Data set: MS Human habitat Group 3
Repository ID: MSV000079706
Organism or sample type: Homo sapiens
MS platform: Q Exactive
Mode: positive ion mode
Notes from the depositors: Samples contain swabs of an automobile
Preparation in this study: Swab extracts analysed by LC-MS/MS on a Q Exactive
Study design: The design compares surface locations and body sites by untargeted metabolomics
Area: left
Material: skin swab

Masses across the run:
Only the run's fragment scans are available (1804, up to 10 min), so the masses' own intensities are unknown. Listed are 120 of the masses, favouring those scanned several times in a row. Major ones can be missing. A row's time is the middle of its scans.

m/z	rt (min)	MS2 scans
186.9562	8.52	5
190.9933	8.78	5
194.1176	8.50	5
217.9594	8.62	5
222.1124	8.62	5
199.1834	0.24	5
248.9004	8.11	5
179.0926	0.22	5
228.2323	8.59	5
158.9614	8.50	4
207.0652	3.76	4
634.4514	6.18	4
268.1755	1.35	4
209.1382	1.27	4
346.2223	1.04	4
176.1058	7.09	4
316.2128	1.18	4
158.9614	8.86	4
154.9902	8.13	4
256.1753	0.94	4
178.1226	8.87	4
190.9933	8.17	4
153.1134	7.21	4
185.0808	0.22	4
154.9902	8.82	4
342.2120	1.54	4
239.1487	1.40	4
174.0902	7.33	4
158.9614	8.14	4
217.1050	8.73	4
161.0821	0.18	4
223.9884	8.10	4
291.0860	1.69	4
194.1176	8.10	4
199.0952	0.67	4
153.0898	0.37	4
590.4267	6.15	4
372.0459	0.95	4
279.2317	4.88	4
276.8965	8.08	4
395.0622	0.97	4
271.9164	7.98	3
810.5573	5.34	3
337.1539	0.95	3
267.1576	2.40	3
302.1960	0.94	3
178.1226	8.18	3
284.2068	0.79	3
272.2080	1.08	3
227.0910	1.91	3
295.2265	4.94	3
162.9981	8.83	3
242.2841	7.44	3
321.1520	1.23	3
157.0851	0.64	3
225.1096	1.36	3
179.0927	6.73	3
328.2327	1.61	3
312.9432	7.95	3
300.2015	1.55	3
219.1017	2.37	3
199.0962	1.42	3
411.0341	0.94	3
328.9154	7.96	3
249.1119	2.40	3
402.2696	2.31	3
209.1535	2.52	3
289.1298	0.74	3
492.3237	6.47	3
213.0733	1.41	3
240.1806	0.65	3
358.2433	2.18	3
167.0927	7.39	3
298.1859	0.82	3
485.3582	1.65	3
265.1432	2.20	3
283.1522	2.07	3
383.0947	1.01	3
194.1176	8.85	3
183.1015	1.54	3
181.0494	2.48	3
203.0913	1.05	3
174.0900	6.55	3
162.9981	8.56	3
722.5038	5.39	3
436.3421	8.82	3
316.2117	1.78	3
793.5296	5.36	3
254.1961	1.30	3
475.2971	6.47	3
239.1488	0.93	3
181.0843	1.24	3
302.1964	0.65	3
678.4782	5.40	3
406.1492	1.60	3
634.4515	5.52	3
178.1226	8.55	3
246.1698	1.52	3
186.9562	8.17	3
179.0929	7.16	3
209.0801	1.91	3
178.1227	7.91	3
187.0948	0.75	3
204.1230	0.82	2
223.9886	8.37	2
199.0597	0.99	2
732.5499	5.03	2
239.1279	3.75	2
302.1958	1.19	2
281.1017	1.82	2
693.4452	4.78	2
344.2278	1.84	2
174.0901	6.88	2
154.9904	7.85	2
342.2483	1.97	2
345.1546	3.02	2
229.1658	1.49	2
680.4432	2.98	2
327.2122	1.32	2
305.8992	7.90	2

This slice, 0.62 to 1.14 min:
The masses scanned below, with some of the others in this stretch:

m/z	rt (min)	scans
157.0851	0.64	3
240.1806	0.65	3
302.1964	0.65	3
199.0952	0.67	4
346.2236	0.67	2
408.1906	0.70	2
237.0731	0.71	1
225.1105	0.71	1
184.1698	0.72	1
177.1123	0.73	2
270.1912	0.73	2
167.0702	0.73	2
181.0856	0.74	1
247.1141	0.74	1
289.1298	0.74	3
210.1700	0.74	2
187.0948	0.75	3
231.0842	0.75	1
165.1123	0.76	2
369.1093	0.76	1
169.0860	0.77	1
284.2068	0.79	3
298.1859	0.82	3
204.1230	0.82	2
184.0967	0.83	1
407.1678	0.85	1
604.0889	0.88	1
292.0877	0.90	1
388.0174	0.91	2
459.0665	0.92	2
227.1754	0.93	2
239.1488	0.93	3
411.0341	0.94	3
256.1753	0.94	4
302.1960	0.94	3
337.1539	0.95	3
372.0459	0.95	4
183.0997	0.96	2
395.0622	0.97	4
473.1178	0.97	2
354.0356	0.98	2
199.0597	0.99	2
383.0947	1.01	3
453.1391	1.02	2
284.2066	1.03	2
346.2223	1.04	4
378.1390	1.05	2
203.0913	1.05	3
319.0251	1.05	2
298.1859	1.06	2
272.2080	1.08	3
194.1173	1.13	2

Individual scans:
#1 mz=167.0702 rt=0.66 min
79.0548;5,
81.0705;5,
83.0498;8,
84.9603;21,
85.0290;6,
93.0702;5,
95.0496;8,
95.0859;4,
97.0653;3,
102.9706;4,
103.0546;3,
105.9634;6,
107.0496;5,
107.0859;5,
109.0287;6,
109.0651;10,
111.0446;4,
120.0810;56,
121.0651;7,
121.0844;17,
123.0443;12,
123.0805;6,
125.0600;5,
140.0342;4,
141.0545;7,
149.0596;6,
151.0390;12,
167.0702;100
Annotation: Losses from the precursor: H2O to 149.0596, CO2 to 123.0805, CH2O2 to 121.0651. Small ions: 141.0545 C7H9O3+, 123.0443 C7H7O2+, 109.0651 C7H9O+, 95.0496 C6H7O+, 83.0498 C5H7O+.

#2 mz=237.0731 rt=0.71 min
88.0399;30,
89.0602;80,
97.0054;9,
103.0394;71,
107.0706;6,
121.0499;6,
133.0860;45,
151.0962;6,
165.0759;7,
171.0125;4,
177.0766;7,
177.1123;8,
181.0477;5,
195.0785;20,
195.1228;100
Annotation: Tentative composition C10H14NaO5+. Another ion of the same compound would help confirm this. (p = 0.56)

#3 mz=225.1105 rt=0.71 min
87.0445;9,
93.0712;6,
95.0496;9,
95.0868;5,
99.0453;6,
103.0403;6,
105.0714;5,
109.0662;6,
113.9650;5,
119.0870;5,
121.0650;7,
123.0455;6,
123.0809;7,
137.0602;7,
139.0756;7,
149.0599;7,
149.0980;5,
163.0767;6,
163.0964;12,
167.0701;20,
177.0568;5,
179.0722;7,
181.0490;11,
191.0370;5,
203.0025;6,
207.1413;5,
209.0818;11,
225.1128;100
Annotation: Peaks explained: 209.0818 C11H13O4+, 181.0490 C9H9O4+, 167.0701 C9H11O3+, 123.0809 C8H11O+, 95.0496 C6H7O+, 87.0445 C4H7O2+. Tentative composition C12H17O4+.

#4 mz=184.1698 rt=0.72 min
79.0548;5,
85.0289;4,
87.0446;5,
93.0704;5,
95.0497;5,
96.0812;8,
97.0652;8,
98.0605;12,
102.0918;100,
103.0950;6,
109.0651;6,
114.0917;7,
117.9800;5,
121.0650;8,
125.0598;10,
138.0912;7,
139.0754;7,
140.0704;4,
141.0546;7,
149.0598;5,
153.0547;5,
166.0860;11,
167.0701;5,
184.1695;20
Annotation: Assigned product ions: 102.0918 C5H12NO+, 98.0605 C5H8NO+. Likely formula C11H21NO ([M+H]+, ion C11H22NO+). (p = 0.73)

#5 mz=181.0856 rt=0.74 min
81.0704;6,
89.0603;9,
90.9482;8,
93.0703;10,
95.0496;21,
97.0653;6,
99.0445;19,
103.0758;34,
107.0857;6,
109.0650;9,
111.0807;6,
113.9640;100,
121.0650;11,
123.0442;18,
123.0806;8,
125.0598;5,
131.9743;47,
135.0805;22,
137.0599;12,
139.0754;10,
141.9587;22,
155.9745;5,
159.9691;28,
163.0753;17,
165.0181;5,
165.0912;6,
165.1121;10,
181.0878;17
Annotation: Tentative composition C10H13O3+. Some main peaks are unassigned, so the spectrum may be mixed.

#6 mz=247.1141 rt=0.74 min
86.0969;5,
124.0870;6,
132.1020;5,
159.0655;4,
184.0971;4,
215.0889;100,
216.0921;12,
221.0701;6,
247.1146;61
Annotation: Losses from the precursor: CH4O to 215.0889.

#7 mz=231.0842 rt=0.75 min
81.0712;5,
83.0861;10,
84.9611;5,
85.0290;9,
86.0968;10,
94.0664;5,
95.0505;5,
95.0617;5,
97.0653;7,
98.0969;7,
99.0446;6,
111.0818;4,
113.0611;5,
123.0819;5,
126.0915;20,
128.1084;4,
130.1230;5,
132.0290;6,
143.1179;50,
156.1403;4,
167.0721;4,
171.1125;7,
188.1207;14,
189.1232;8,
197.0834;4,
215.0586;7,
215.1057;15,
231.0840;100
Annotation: Small ions: 126.0915 C7H12NO+.

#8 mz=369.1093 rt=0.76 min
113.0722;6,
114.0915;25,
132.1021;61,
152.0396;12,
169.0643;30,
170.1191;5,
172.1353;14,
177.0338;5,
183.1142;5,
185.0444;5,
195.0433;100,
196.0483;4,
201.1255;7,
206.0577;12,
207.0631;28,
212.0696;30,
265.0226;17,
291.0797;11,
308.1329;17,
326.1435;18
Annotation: Small ions: 132.1021 C6H14NO2+, 114.0915 C6H12NO+.

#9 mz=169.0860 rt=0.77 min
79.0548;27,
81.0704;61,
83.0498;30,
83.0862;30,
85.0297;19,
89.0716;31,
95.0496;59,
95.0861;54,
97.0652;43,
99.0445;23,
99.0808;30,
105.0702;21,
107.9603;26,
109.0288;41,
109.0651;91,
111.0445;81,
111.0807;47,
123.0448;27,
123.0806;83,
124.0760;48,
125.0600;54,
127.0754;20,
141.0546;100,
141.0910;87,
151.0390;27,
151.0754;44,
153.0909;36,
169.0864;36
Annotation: Assigned ions: 141.0910 C8H13O2+, 141.0546 C7H9O3+, 123.0806 C8H11O+, 111.0445 C6H7O2+, 109.0651 C7H9O+, 81.0704 C6H9+. Composition C9H13O3+; not identified further. (p = 1.00)

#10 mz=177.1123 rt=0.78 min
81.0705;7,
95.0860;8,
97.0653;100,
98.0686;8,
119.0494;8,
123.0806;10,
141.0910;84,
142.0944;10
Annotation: Likely formula C8H16O4 ([M+H]+, ion C8H17O4+). (p = 0.97).
Possible structures for C8H16O4 [M+H]+ (probability):
- CC(O)C1(O)CCC(O)OC1C (in silico) (0.18)
- 2,3-Dihydropyrenophorolic acid, CC(O)CCC(O)CCC(=O)O (0.04)
- none of these (0.78)

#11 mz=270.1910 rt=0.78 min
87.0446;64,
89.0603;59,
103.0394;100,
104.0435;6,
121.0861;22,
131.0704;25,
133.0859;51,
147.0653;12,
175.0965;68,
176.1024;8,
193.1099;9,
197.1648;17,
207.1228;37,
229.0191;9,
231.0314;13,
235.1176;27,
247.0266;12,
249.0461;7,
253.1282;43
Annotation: Likely formula C11H24O6 ([M+NH4]+, ion C11H28NO6+). (p = 0.79)

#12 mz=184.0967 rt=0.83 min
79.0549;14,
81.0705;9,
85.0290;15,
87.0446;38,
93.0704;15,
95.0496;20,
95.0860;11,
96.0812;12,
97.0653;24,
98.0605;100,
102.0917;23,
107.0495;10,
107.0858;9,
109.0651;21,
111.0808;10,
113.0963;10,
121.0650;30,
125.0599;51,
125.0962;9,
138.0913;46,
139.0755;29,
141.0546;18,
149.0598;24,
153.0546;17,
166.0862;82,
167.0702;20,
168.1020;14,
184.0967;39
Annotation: Fragments: 166.0862 C9H12NO2+, 138.0913 C8H12NO+, 125.0599 C7H9O2+, 98.0605 C5H8NO+. Composition C9H14NO3+; not identified further. (p = 1.00)

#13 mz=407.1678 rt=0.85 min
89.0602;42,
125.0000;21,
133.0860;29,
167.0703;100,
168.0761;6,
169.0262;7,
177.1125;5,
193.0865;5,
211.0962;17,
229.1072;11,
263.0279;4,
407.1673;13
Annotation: Fragment formulas: 211.0962 C11H15O4+, 167.0703 C9H11O3+, 125.0000 C2H6O4P+, 89.0602 C4H9O2+. Likely formula C14H31O11P ([M+H]+, ion C14H32O11P+). (p = 0.71).
Possible structures for C14H31O11P [M+H]+ (probability):
- O=P(O)(O)OCCOCCOCCOCCOCCOCCOCCO (in silico) (0.20)
- none of these (0.80)

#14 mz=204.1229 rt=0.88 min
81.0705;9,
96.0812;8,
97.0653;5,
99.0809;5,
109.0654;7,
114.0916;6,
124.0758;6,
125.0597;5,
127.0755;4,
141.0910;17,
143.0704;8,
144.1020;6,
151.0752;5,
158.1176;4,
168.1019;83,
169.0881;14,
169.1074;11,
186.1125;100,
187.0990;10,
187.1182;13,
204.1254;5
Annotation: Composition C9H18NO4+; not identified further. (p = 0.99)

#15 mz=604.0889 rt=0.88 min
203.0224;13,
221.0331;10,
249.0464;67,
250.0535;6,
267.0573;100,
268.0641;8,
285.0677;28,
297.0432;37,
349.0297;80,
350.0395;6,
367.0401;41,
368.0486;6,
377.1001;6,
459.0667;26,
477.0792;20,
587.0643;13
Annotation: Candidate ion formulas, none certain: C28H23NNaO11S+ 0.13. Losses from the precursor: NH3 to 587.0643.

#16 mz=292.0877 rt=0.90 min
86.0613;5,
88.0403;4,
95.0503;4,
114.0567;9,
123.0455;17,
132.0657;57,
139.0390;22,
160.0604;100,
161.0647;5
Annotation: Not annotated.

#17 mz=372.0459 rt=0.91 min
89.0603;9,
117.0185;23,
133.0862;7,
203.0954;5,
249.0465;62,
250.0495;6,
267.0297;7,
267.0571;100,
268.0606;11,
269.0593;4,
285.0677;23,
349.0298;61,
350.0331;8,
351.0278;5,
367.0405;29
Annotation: Small ions: 117.0185 C4H5O4+, 89.0603 C4H9O2+.

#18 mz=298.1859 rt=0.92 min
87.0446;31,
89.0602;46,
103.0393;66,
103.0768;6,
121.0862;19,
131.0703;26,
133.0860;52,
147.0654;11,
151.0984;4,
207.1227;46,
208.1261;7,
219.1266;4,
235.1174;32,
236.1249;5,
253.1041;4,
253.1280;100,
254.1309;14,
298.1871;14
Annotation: Likely formula C12H24O7 ([M+NH4]+, ion C12H28NO7+). (p = 0.97). Likely class: Carboxylic acids and derivatives.
Possible structures for C12H24O7 [M+NH4]+ (probability):
- CCOC(=O)COCCOCCOCCOCCO (0.48)
- none of these (0.52)

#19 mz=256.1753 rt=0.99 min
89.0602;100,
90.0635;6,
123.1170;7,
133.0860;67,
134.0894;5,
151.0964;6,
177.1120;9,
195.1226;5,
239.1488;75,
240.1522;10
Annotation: [M+NH4]+ of C10H22O6: pentaethylene glycol, OCCOCCOCCOCCOCCO. (p = 0.91). Likely class: Organooxygen compounds.
Possible structures for C10H22O6 [M+NH4]+ (probability):
- pentaethylene glycol, OCCOCCOCCOCCOCCO (0.91)
- none of these (0.09)

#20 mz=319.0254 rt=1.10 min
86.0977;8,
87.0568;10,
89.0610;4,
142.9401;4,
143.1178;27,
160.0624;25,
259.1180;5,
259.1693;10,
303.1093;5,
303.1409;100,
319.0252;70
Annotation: Small ions: 160.0624 C7H6N5+.

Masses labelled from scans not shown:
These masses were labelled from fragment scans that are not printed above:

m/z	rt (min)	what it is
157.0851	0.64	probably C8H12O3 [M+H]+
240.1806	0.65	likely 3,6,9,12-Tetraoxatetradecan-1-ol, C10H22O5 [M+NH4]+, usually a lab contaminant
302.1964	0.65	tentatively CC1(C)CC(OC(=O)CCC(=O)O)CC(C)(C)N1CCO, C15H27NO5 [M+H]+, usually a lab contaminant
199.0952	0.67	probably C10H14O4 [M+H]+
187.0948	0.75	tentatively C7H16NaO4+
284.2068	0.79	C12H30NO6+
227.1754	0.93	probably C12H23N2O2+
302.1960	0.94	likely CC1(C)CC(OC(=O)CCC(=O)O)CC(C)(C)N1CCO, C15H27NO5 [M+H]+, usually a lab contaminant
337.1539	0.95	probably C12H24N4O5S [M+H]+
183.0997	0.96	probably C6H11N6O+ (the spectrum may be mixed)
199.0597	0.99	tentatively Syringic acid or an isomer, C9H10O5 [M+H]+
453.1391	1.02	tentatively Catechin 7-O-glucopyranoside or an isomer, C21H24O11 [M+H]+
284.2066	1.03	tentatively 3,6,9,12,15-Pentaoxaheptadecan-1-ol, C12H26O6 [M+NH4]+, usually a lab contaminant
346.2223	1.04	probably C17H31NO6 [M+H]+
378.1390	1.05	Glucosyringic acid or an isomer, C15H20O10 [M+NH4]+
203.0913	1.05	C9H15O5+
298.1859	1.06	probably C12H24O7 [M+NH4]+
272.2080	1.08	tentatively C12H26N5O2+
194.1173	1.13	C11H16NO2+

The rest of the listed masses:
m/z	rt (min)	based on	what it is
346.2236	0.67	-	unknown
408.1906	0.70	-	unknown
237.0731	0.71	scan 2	tentatively C10H14NaO5+
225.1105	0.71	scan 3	tentatively C12H17O4+
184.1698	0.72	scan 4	probably C11H21NO [M+H]+
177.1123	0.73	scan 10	probably C8H16O4 [M+H]+
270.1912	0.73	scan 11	probably C11H24O6 [M+NH4]+
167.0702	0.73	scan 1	unknown
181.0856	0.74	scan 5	tentatively C10H13O3+ (the spectrum may be mixed)
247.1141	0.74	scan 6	unknown
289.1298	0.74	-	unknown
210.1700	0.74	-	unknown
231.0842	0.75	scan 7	unknown
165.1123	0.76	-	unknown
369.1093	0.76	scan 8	unknown
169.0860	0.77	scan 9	C9H13O3+
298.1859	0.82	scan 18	probably C12H24O7 [M+NH4]+
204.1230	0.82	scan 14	C9H18NO4+
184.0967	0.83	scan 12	C9H14NO3+
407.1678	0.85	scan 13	probably C14H31O11P [M+H]+
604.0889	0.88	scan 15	unknown
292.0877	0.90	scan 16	unknown
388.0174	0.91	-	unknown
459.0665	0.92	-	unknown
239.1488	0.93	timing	probably [M+H]+ of the molecule that gives 256.1753 (pentaethylene glycol), usually a lab contaminant
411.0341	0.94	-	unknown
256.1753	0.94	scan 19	pentaethylene glycol, C10H22O6 [M+NH4]+, usually a lab contaminant
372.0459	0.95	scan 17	unknown
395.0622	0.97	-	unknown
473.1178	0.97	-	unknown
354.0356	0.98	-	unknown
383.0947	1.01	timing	probably [M+Na]+ of the molecule that gives 378.1390 (Glucosyringic acid or an isomer)
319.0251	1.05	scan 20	unknown

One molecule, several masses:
- At 0.94 min, 2 masses probably come from one molecule, pentaethylene glycol (C10H22O6), usually a lab contaminant: 256.1753 [M+NH4]+ and 239.1488 [M+H]+.
- At 1.05 min, 2 masses probably come from one molecule, Glucosyringic acid or an isomer (C15H20O10): 378.1390 [M+NH4]+ and 383.0947 [M+Na]+.